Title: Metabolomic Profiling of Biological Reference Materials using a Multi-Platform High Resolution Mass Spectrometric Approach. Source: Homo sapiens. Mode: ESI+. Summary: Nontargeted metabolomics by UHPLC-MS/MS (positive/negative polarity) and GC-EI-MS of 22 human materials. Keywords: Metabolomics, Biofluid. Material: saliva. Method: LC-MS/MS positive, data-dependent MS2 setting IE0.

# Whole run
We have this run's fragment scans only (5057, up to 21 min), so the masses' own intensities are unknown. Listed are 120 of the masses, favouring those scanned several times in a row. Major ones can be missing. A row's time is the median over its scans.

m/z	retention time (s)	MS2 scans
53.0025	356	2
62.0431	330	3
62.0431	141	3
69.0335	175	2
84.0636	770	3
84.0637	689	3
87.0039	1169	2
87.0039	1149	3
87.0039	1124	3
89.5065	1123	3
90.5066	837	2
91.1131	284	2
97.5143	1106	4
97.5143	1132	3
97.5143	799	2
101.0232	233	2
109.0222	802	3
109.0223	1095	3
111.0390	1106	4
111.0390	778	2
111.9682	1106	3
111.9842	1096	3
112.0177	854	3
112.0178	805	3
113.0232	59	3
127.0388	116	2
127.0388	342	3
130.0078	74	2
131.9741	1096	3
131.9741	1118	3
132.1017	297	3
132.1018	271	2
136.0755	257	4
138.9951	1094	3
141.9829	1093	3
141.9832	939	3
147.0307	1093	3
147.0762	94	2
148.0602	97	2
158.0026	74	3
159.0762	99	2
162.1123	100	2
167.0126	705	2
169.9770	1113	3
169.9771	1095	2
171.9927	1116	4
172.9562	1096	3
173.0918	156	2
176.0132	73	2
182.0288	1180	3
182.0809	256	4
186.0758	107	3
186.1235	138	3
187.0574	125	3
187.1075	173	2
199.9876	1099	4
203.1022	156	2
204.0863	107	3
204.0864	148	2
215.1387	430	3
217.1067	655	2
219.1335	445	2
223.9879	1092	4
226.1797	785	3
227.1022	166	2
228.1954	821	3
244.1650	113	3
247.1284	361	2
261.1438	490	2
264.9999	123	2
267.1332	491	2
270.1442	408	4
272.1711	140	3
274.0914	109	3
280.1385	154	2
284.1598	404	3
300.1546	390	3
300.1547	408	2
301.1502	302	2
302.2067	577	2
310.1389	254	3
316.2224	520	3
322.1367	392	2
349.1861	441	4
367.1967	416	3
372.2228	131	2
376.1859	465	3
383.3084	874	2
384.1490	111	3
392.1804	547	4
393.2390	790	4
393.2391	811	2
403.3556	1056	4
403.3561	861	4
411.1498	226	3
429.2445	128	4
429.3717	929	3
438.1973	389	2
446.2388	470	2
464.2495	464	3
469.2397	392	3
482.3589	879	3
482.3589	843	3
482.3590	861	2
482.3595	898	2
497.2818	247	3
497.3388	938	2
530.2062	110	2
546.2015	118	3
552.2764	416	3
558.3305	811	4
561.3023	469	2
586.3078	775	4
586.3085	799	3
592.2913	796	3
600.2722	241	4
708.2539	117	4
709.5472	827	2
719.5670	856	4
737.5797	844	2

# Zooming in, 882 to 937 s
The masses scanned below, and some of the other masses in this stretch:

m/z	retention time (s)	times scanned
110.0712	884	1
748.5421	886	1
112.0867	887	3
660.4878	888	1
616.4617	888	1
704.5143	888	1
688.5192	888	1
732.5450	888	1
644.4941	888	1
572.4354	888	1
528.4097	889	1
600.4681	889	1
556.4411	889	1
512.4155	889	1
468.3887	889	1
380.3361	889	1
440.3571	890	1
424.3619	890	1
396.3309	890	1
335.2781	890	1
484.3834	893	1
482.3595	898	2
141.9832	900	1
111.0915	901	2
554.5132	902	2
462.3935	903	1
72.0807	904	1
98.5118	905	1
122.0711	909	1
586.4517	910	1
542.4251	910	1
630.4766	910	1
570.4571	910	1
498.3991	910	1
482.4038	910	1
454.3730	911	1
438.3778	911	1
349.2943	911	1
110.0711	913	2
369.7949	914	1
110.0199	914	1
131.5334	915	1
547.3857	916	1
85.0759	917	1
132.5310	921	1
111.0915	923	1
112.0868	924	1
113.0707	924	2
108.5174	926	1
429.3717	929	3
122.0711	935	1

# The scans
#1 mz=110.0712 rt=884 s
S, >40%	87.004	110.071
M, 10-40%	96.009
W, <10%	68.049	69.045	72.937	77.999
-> Tentative composition C5H8N3+. A better scan would help confirm this. Much of the strong signal is not assigned to this ion.

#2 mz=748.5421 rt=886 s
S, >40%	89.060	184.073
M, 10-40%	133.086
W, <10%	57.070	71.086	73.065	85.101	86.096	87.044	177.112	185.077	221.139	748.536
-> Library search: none. No formula scored well. By mass alone: 133.086 C6H13O3+, 89.060 C4H9O2+, 85.101 C6H13+, 71.086 C5H11+, 57.070 C4H9+. Possible markers: 133.086 (polyethylene glycol unit), 89.060 (polyethylene glycol unit).

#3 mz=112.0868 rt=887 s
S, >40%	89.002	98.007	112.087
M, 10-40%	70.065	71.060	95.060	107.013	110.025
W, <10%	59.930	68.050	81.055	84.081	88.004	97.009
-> C5H10N3+; most likely C5H9N3 as [M+H]+. No structure assigned. Much of the strong signal is not assigned to this ion.

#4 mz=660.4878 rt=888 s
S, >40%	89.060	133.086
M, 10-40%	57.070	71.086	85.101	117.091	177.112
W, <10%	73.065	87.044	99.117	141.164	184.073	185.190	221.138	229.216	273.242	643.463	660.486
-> Tentatively CCCCCCCCCCOCCOCCOCCOCCOCCOCCOCCOCCOCCOCCOCCO or a related isomer (C32H66O12, [M+NH4]+). (p = 0.60). Class: Organooxygen compounds.
Assigned peaks: m/z 57.070 C4H9+; m/z 71.086 C5H11+; m/z 73.065 C4H9O+; m/z 85.101 C6H13+; m/z 87.044 C4H7O2+; m/z 89.060 C4H9O2+; m/z 99.117 C7H15+; m/z 117.091 C6H13O2+; m/z 133.086 C6H13O3+; m/z 141.164 C10H21+; m/z 177.112 C8H17O4+; m/z 185.190 C12H25O+; m/z 221.138 C10H21O5+; m/z 229.216 C14H29O2+; m/z 273.242 C16H33O3+; m/z 660.486 C32H70NO12+ (precursor)

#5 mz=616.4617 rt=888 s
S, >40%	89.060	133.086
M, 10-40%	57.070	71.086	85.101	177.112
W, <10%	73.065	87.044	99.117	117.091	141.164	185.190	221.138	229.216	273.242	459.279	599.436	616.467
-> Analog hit: Polidocanol | CCCCCCCCCCCCOCCOCCOCCOCCOCCOCCOCCOCCOCCO | [M+NH4]+ | delta +15.9949 | +O. (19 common, 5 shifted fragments) Likely C30H62O11, observed as [M+NH4]+. Likely change: an extra oxygen (hydroxylated or oxidized form). The link is tentative.
Assigned peaks: m/z 57.070 C4H9+; m/z 71.086 C5H11+; m/z 73.065 C4H9O+; m/z 85.101 C6H13+; m/z 87.044 C4H7O2+; m/z 89.060 C4H9O2+; m/z 99.117 C7H15+; m/z 117.091 C6H13O2+; m/z 133.086 C6H13O3+; m/z 177.112 C8H17O4+; m/z 185.190 C12H25O+; m/z 221.138 C10H21O5+; m/z 229.216 C14H29O2+; m/z 273.242 C16H33O3+; m/z 599.436 C30H63O11+ (NH3 lost); m/z 616.467 C30H66NO11+ (precursor)

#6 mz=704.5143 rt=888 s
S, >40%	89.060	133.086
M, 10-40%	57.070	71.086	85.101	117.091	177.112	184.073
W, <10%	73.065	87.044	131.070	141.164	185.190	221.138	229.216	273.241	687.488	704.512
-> Tentatively CCCCCCCCCCOCCOCCOCCOCCOCCOCCOCCOCCOCCOCCOCCOCCO or a related isomer (C34H70O13, [M+NH4]+). (p = 0.52).
Assigned peaks: m/z 57.070 C4H9+; m/z 71.086 C5H11+; m/z 73.065 C4H9O+; m/z 85.101 C6H13+; m/z 87.044 C4H7O2+; m/z 89.060 C4H9O2+; m/z 117.091 C6H13O2+; m/z 133.086 C6H13O3+; m/z 141.164 C10H21+; m/z 177.112 C8H17O4+; m/z 185.190 C12H25O+; m/z 229.216 C14H29O2+; m/z 273.241 C16H33O3+; m/z 687.488 C34H71O13+ (NH3 lost); m/z 704.512 C34H74NO13+ (precursor)

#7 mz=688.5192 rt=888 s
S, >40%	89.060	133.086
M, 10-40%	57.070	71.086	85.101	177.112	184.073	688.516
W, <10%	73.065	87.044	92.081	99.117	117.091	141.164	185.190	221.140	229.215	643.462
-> Tentatively CCCCCCCCCCCCOCCOCCOCCOCCOCCOCCOCCOCCOCCOCCOCCO or a related isomer (C34H70O12, [M+NH4]+). (p = 0.55).
Assigned peaks: m/z 57.070 C4H9+; m/z 71.086 C5H11+; m/z 73.065 C4H9O+; m/z 85.101 C6H13+; m/z 87.044 C4H7O2+; m/z 89.060 C4H9O2+; m/z 99.117 C7H15+; m/z 117.091 C6H13O2+; m/z 133.086 C6H13O3+; m/z 141.164 C10H21+; m/z 177.112 C8H17O4+; m/z 185.190 C12H25O+; m/z 229.215 C14H29O2+; m/z 643.462 C32H67O12+ (C2H7N lost); m/z 688.516 C34H74NO12+ (precursor)

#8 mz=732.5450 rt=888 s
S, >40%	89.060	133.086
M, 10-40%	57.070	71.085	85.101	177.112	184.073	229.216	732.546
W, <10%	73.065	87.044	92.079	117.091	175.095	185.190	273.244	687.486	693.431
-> Tentatively CCCCCCCCCCCCOCCOCCOCCOCCOCCOCCOCCOCCOCCOCCOCCOCCO or a related isomer (C36H74O13, [M+NH4]+). (p = 0.50).
Assigned peaks: m/z 57.070 C4H9+; m/z 71.085 C5H11+; m/z 73.065 C4H9O+; m/z 85.101 C6H13+; m/z 87.044 C4H7O2+; m/z 89.060 C4H9O2+; m/z 117.091 C6H13O2+; m/z 133.086 C6H13O3+; m/z 177.112 C8H17O4+; m/z 185.190 C12H25O+; m/z 229.216 C14H29O2+; m/z 687.486 C34H71O13+ (C2H7N lost); m/z 732.546 C36H78NO13+ (precursor)

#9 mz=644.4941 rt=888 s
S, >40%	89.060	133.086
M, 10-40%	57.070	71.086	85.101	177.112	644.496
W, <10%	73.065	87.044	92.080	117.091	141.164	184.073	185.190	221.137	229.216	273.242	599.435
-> Tentatively CCCCCCCCCCCCOCCOCCOCCOCCOCCOCCOCCOCCOCCOCCO or a related isomer (C32H66O11, [M+NH4]+). (p = 0.52).
Assigned peaks: m/z 57.070 C4H9+; m/z 71.086 C5H11+; m/z 73.065 C4H9O+; m/z 85.101 C6H13+; m/z 87.044 C4H7O2+; m/z 89.060 C4H9O2+; m/z 117.091 C6H13O2+; m/z 133.086 C6H13O3+; m/z 141.164 C10H21+; m/z 177.112 C8H17O4+; m/z 185.190 C12H25O+; m/z 221.137 C10H21O5+; m/z 229.216 C14H29O2+; m/z 273.242 C16H33O3+; m/z 599.435 C30H63O11+ (C2H7N lost); m/z 644.496 C32H70NO11+ (precursor)

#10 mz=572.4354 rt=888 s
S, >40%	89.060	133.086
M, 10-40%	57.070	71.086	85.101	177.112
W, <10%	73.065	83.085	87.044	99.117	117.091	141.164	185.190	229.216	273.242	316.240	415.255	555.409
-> Tentatively CCCCCCCCCCOCCOCCOCCOCCOCCOCCOCCOCCOCCO or a related isomer (C28H58O10, [M+NH4]+). (p = 0.54). Class: Organooxygen compounds.
Assigned peaks: m/z 57.070 C4H9+; m/z 71.086 C5H11+; m/z 73.065 C4H9O+; m/z 85.101 C6H13+; m/z 87.044 C4H7O2+; m/z 89.060 C4H9O2+; m/z 99.117 C7H15+; m/z 117.091 C6H13O2+; m/z 133.086 C6H13O3+; m/z 141.164 C10H21+; m/z 177.112 C8H17O4+; m/z 185.190 C12H25O+; m/z 229.216 C14H29O2+; m/z 273.242 C16H33O3+; m/z 415.255 C18H39O10+; m/z 555.409 C28H59O10+ (NH3 lost)

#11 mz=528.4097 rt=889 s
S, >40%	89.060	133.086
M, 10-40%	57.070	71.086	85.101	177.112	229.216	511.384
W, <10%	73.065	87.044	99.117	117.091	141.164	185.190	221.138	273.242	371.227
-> Likely CCCCCCCCCCOCCOCCOCCOCCOCCOCCOCCOCCO or a close isomer (C26H54O9, [M+NH4]+). (p = 0.71).
Assigned peaks: m/z 57.070 C4H9+; m/z 71.086 C5H11+; m/z 73.065 C4H9O+; m/z 85.101 C6H13+; m/z 87.044 C4H7O2+; m/z 89.060 C4H9O2+; m/z 99.117 C7H15+; m/z 117.091 C6H13O2+; m/z 133.086 C6H13O3+; m/z 141.164 C10H21+; m/z 177.112 C8H17O4+; m/z 185.190 C12H25O+; m/z 229.216 C14H29O2+; m/z 273.242 C16H33O3+; m/z 371.227 C16H35O9+; m/z 511.384 C26H55O9+ (NH3 lost)

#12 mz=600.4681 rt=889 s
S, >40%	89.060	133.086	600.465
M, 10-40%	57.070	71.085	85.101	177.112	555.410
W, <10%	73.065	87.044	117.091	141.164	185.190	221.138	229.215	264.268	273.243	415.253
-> Ion formula C30H66NO10+; adduct and structure open. (p = 1.00).
Assigned peaks: m/z 57.070 C4H9+; m/z 71.085 C5H11+; m/z 73.065 C4H9O+; m/z 85.101 C6H13+; m/z 87.044 C4H7O2+; m/z 89.060 C4H9O2+; m/z 117.091 C6H13O2+; m/z 133.086 C6H13O3+; m/z 141.164 C10H21+; m/z 177.112 C8H17O4+; m/z 185.190 C12H25O+; m/z 221.138 C10H21O5+; m/z 229.215 C14H29O2+; m/z 264.268 C18H34N+; m/z 273.243 C16H33O3+; m/z 415.253 C18H39O10+; m/z 555.410 C28H59O10+ (C2H7N lost); m/z 600.465 C30H66NO10+ (precursor)

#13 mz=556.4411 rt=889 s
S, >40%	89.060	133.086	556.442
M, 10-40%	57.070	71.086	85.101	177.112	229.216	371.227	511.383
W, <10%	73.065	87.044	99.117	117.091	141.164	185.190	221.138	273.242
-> Ion formula C28H62NO9+; adduct and structure open. (p = 1.00).
Assigned peaks: m/z 57.070 C4H9+; m/z 71.086 C5H11+; m/z 73.065 C4H9O+; m/z 85.101 C6H13+; m/z 87.044 C4H7O2+; m/z 89.060 C4H9O2+; m/z 99.117 C7H15+; m/z 117.091 C6H13O2+; m/z 133.086 C6H13O3+; m/z 141.164 C10H21+; m/z 177.112 C8H17O4+; m/z 185.190 C12H25O+; m/z 221.138 C10H21O5+; m/z 229.216 C14H29O2+; m/z 273.242 C16H33O3+; m/z 371.227 C16H35O9+; m/z 511.383 C26H55O9+ (C2H7N lost); m/z 556.442 C28H62NO9+ (precursor)

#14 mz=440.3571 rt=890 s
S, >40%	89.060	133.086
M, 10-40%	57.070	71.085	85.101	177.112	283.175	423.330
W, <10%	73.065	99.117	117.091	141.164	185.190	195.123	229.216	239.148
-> C22H50NO7+; most likely C22H46O7 as [M+NH4]+. No structure assigned. (p = 0.98).
Structure candidates for C22H46O7 [M+NH4]+, most likely first: 0.45 CCCCCCCCCCOCCOCCOCCOCCOCCOCCO; 0.06 CC(C)CCCCCCCOCCOCCOCCOCCOCCOCCO; 0.49 none of these
Assigned peaks: m/z 57.070 C4H9+; m/z 71.085 C5H11+; m/z 85.101 C6H13+; m/z 89.060 C4H9O2+; m/z 99.117 C7H15+; m/z 133.086 C6H13O3+; m/z 141.164 C10H21+; m/z 177.112 C8H17O4+; m/z 185.190 C12H25O+; m/z 229.216 C14H29O2+; m/z 283.175 C12H27O7+; m/z 423.330 C22H47O7+ (NH3 lost)

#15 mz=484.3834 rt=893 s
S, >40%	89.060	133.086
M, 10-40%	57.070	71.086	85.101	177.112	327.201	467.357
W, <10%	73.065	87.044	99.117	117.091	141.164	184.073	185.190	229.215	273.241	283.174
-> Tentatively CCCCCCCCCCOCCOCCOCCOCCOCCOCCOCCO or a related isomer (C24H50O8, [M+NH4]+). (p = 0.68).
Assigned peaks: m/z 57.070 C4H9+; m/z 71.086 C5H11+; m/z 73.065 C4H9O+; m/z 85.101 C6H13+; m/z 89.060 C4H9O2+; m/z 117.091 C6H13O2+; m/z 133.086 C6H13O3+; m/z 141.164 C10H21+; m/z 177.112 C8H17O4+; m/z 185.190 C12H25O+; m/z 229.215 C14H29O2+; m/z 327.201 C14H31O8+; m/z 467.357 C24H51O8+ (NH3 lost)

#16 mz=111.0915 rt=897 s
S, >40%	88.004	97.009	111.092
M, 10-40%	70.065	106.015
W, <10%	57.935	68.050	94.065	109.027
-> Ion formula C6H11N2+; adduct and structure open. May be an in-source fragment. Much of the strong signal is not assigned to this ion.

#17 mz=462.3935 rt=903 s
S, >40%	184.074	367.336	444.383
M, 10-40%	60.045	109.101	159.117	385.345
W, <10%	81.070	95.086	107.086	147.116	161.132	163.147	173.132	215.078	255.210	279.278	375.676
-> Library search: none. No formula scored well. Losses from the precursor: H2O to 444.383. By mass alone: 173.132 C13H17+, 163.147 C12H19+, 161.132 C12H17+, 159.117 C12H15+, 109.101 C8H13+, 95.086 C7H11+, 81.070 C6H9+, 60.045 C2H6NO+.

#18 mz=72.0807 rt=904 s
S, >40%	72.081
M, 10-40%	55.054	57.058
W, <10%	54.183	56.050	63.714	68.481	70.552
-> C4H10N+; most likely C4H9N as [M+H]+. No structure assigned. (p = 0.85).
Assigned peaks: m/z 55.054 C4H7+ (NH3 lost); m/z 56.050 C3H6N+ (CH4 lost); m/z 72.081 C4H10N+ (precursor)

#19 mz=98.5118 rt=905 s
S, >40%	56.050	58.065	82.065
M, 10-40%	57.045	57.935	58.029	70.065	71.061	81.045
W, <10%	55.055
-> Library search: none. No formula scored well.

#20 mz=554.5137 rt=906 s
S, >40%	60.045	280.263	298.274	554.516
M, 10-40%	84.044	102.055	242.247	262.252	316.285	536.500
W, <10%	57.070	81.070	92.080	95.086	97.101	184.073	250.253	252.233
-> Likely the lipid Cer 34:1;O3 (C34H67NO4, [M+H]+). (p = 0.73).
Assigned peaks: m/z 57.070 C4H9+; m/z 60.045 C2H6NO+; m/z 81.070 C6H9+; m/z 84.044 C4H6NO+; m/z 95.086 C7H11+; m/z 97.101 C7H13+; m/z 102.055 C4H8NO2+; m/z 242.247 C15H32NO+; m/z 250.253 C17H32N+; m/z 252.233 C16H30NO+; m/z 280.263 C18H34NO+; m/z 298.274 C18H36NO2+; m/z 316.285 C18H38NO3+; m/z 554.516 C34H68NO4+ (precursor)

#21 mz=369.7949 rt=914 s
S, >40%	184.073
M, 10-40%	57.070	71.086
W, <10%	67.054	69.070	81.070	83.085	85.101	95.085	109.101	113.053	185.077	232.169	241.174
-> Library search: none. No formula scored well. By mass alone: 109.101 C8H13+, 95.085 C7H11+, 85.101 C6H13+, 83.085 C6H11+, 71.086 C5H11+, 57.070 C4H9+.

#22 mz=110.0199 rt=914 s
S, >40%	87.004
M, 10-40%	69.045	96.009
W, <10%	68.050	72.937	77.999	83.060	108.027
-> Reads as inorganic or metal-containing ion. A better scan would help confirm this. (p = 0.90)

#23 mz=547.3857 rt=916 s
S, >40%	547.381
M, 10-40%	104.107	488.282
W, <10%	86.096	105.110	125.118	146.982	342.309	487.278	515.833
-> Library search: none. No formula scored well. By mass alone: 104.107 C5H14NO+, 86.096 C5H12N+. Possible markers: 104.107 (choline).

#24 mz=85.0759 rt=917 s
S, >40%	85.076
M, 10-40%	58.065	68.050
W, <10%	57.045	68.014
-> C4H9N2+; most likely C4H8N2 as [M+H]+. No structure assigned. (p = 0.89).
Structure candidates for C4H8N2 [M+H]+, most likely first: 0.06 N-(azetidin-1-yl)methanimine, C=NN1CCC1; 0.04 2-amino-2-methylpropanenitrile, CC(C)(N)C#N; 0.90 none of these
Assigned peaks: m/z 57.045 C2H5N2+ (C2H4 lost); m/z 58.065 C3H8N+ (HCN lost); m/z 68.050 C4H6N+ (NH3 lost); m/z 85.076 C4H9N2+ (precursor)

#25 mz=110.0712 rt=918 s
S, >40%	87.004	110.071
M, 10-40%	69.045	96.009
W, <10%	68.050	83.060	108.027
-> Tentative composition C5H8N3+. A better scan would help confirm this. Much of the strong signal is not assigned to this ion.

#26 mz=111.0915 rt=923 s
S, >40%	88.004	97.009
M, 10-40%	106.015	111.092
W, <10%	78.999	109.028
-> Ion formula C6H11N2+; adduct and structure open. A better scan would help confirm this. Much of the strong signal is not assigned to this ion.

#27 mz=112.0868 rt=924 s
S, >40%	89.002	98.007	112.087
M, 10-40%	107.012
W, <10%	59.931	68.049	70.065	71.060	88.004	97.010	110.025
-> C5H10N3+; most likely C5H9N3 as [M+H]+. No structure assigned. Much of the strong signal is not assigned to this ion.

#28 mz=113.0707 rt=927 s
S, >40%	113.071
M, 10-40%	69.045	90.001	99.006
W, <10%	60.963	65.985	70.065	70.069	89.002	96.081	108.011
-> C5H9N2O+; most likely C5H8N2O as [M+H]+. No structure assigned.

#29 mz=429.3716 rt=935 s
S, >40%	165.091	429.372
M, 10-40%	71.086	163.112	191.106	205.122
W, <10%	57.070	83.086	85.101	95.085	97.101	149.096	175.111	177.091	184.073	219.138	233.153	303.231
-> Ion formula C29H49O2+; adduct and structure open. (p = 0.99).
Assigned peaks: m/z 57.070 C4H9+; m/z 71.086 C5H11+; m/z 85.101 C6H13+; m/z 149.096 C10H13O+; m/z 163.112 C11H15O+; m/z 165.091 C10H13O2+; m/z 175.111 C12H15O+; m/z 177.091 C11H13O2+; m/z 191.106 C12H15O2+; m/z 205.122 C13H17O2+; m/z 219.138 C14H19O2+; m/z 233.153 C15H21O2+; m/z 429.372 C29H49O2+ (precursor)

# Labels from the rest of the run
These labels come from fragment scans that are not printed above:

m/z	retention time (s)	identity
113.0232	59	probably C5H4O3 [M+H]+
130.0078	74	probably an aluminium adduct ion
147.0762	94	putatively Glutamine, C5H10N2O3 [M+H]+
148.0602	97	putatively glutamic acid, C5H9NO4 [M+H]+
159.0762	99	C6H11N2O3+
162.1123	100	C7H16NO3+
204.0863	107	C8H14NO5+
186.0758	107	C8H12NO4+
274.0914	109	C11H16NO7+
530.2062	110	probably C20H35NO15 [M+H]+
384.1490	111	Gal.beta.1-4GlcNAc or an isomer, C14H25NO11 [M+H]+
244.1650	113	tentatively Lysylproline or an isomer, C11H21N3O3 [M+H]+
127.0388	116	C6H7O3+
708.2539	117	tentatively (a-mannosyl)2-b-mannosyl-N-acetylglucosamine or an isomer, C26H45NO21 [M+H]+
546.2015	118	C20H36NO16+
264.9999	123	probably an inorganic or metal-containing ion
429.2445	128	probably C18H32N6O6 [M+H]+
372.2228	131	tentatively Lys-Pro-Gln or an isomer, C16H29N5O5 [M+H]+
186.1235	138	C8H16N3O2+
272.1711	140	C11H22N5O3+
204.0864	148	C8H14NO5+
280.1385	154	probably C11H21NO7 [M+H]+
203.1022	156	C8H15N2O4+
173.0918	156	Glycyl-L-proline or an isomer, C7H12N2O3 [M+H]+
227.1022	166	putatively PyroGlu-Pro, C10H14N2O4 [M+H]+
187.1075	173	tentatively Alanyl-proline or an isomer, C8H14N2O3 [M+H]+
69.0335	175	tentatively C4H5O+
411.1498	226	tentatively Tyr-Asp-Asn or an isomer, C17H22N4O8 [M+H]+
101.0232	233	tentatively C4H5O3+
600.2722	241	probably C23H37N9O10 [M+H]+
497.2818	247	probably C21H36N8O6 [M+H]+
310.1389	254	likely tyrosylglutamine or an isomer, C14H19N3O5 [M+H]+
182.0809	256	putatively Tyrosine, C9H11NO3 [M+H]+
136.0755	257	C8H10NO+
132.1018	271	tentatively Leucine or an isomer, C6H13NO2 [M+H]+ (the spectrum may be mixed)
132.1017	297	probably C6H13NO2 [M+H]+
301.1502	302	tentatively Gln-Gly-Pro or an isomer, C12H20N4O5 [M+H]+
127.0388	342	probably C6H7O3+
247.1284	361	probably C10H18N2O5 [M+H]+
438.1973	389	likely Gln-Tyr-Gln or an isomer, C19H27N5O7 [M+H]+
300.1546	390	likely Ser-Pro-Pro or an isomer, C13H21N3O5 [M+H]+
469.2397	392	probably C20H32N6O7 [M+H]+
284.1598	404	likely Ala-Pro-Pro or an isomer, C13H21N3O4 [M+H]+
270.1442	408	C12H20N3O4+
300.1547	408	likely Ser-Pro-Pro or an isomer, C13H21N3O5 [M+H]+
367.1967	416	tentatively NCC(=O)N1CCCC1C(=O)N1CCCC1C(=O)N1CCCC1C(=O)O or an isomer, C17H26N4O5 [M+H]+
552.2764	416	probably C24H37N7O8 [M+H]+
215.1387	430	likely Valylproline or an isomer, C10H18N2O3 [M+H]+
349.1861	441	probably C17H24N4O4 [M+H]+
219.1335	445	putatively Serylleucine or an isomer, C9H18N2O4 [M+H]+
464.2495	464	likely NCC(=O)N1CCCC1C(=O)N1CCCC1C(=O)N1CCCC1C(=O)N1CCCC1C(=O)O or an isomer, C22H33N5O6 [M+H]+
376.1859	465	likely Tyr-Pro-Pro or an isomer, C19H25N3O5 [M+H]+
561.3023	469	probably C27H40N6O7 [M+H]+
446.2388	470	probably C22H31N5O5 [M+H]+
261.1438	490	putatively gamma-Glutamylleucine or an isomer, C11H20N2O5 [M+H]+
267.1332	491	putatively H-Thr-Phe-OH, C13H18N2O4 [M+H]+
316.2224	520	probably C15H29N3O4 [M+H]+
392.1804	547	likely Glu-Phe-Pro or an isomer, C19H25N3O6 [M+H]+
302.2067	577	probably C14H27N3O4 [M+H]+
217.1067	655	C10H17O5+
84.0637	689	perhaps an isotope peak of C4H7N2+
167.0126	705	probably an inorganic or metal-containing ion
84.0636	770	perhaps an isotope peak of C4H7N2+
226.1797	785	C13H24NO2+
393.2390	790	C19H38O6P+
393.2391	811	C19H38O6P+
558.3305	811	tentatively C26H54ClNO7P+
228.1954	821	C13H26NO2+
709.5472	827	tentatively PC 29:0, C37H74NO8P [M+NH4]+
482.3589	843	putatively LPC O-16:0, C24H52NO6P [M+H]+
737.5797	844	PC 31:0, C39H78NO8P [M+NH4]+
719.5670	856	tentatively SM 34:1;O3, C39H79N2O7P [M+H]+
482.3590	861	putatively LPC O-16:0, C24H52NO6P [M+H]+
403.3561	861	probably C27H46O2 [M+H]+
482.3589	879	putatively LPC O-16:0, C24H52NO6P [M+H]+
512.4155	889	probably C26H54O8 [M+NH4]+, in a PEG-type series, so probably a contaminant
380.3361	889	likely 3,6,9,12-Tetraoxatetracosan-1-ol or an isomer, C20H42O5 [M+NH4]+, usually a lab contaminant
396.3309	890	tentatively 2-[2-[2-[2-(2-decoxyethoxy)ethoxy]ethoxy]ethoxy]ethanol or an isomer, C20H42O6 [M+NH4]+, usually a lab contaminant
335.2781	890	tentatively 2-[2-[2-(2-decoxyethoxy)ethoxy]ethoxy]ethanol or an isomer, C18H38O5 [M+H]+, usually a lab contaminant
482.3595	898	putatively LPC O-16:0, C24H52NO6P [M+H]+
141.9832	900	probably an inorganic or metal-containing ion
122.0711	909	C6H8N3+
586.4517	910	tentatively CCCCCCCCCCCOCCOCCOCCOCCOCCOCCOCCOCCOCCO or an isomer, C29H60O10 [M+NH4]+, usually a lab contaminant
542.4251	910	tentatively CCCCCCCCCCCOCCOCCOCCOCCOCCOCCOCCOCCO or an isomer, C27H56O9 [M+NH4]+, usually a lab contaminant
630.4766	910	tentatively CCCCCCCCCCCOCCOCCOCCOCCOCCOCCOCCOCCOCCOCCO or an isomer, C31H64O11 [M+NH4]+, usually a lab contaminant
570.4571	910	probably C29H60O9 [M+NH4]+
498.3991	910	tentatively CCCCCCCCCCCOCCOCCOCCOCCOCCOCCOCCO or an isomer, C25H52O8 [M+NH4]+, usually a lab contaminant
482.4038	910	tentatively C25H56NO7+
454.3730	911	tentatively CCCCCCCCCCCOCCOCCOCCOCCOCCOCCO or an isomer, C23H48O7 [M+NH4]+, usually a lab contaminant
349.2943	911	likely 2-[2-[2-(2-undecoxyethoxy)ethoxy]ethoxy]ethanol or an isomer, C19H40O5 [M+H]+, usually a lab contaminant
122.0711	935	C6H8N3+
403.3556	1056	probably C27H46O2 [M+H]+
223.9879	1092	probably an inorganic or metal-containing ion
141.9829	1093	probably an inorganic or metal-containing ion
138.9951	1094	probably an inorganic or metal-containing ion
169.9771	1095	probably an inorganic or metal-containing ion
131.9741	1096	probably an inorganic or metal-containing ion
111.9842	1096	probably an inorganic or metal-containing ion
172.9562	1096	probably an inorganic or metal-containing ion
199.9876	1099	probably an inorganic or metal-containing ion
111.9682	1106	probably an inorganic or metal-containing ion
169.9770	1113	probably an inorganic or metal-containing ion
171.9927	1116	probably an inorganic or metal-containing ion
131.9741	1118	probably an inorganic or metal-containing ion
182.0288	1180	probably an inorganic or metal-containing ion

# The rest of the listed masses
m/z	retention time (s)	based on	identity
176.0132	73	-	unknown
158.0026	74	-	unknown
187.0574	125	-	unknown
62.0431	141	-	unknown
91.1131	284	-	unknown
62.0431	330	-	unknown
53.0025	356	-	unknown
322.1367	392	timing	probably [M+Na]+ of the molecule that gives 300.1546 (likely Ser-Pro-Pro or an isomer)
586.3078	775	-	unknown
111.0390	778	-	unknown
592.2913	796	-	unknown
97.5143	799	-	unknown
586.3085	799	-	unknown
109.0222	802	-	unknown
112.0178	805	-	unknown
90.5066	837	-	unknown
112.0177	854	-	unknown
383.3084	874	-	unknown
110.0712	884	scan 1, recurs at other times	tentatively C5H8N3+ (the spectrum may be mixed) (perhaps background, or a peak's tail)
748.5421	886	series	probably an ethoxylated polymer, in a series 44.026 Da apart in neutral mass
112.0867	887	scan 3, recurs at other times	probably C5H9N3 [M+H]+ (the spectrum may be mixed) (perhaps background, or a peak's tail)
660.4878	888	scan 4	tentatively CCCCCCCCCCOCCOCCOCCOCCOCCOCCOCCOCCOCCOCCOCCO or an isomer, C32H66O12 [M+NH4]+, usually a lab contaminant
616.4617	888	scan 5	probably C30H62O11 [M+NH4]+, in a PEG-type series, so probably a contaminant
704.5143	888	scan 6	tentatively CCCCCCCCCCOCCOCCOCCOCCOCCOCCOCCOCCOCCOCCOCCOCCO or an isomer, C34H70O13 [M+NH4]+, usually a lab contaminant
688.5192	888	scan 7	tentatively CCCCCCCCCCCCOCCOCCOCCOCCOCCOCCOCCOCCOCCOCCOCCO or an isomer, C34H70O12 [M+NH4]+, usually a lab contaminant
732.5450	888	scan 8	tentatively CCCCCCCCCCCCOCCOCCOCCOCCOCCOCCOCCOCCOCCOCCOCCOCCO or an isomer, C36H74O13 [M+NH4]+, usually a lab contaminant
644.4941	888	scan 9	tentatively CCCCCCCCCCCCOCCOCCOCCOCCOCCOCCOCCOCCOCCOCCO or an isomer, C32H66O11 [M+NH4]+, usually a lab contaminant
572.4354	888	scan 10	tentatively CCCCCCCCCCOCCOCCOCCOCCOCCOCCOCCOCCOCCO or an isomer, C28H58O10 [M+NH4]+, usually a lab contaminant
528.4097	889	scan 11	likely CCCCCCCCCCOCCOCCOCCOCCOCCOCCOCCOCCO or an isomer, C26H54O9 [M+NH4]+, usually a lab contaminant
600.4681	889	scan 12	C30H66NO10+, in a PEG-type series, so probably a contaminant
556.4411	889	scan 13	C28H62NO9+, in a PEG-type series, so probably a contaminant
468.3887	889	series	probably an ethoxylated polymer, in a series 44.026 Da apart in neutral mass
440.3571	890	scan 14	probably C22H46O7 [M+NH4]+, in a PEG-type series, so probably a contaminant
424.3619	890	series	probably an ethoxylated polymer, in a series 44.026 Da apart in neutral mass
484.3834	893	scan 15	tentatively CCCCCCCCCCOCCOCCOCCOCCOCCOCCOCCO or an isomer, C24H50O8 [M+NH4]+, usually a lab contaminant
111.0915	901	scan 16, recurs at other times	probably C6H11N2+ (the spectrum may be mixed) (perhaps background, or a peak's tail)
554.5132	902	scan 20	likely Cer 34:1;O3, C34H67NO4 [M+H]+
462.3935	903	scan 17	unknown
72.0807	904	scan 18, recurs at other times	probably C4H9N [M+H]+ (perhaps background, or a peak's tail)
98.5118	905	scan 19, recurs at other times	unknown (perhaps background, or a peak's tail)
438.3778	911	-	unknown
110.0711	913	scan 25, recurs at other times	tentatively C5H8N3+ (the spectrum may be mixed) (perhaps background, or a peak's tail)
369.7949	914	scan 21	unknown
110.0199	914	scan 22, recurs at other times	probably an inorganic or metal-containing ion (perhaps background, or a peak's tail)
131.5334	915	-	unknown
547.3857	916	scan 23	unknown
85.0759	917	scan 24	probably C4H8N2 [M+H]+
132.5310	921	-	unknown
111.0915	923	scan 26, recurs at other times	probably C6H11N2+ (the spectrum may be mixed) (perhaps background, or a peak's tail)
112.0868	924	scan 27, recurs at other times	probably C5H9N3 [M+H]+ (the spectrum may be mixed) (perhaps background, or a peak's tail)
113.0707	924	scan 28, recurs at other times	probably C5H8N2O [M+H]+ (perhaps background, or a peak's tail)
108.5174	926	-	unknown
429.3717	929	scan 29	C29H49O2+
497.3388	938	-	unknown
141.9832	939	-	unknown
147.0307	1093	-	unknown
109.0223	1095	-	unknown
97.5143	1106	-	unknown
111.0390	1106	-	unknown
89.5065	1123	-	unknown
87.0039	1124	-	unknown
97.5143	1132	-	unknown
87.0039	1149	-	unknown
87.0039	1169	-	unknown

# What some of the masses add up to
- At 390 s, 2 masses probably come from one molecule, likely Ser-Pro-Pro or an isomer (C13H21N3O5): 300.1546 [M+H]+ and 322.1367 [M+Na]+.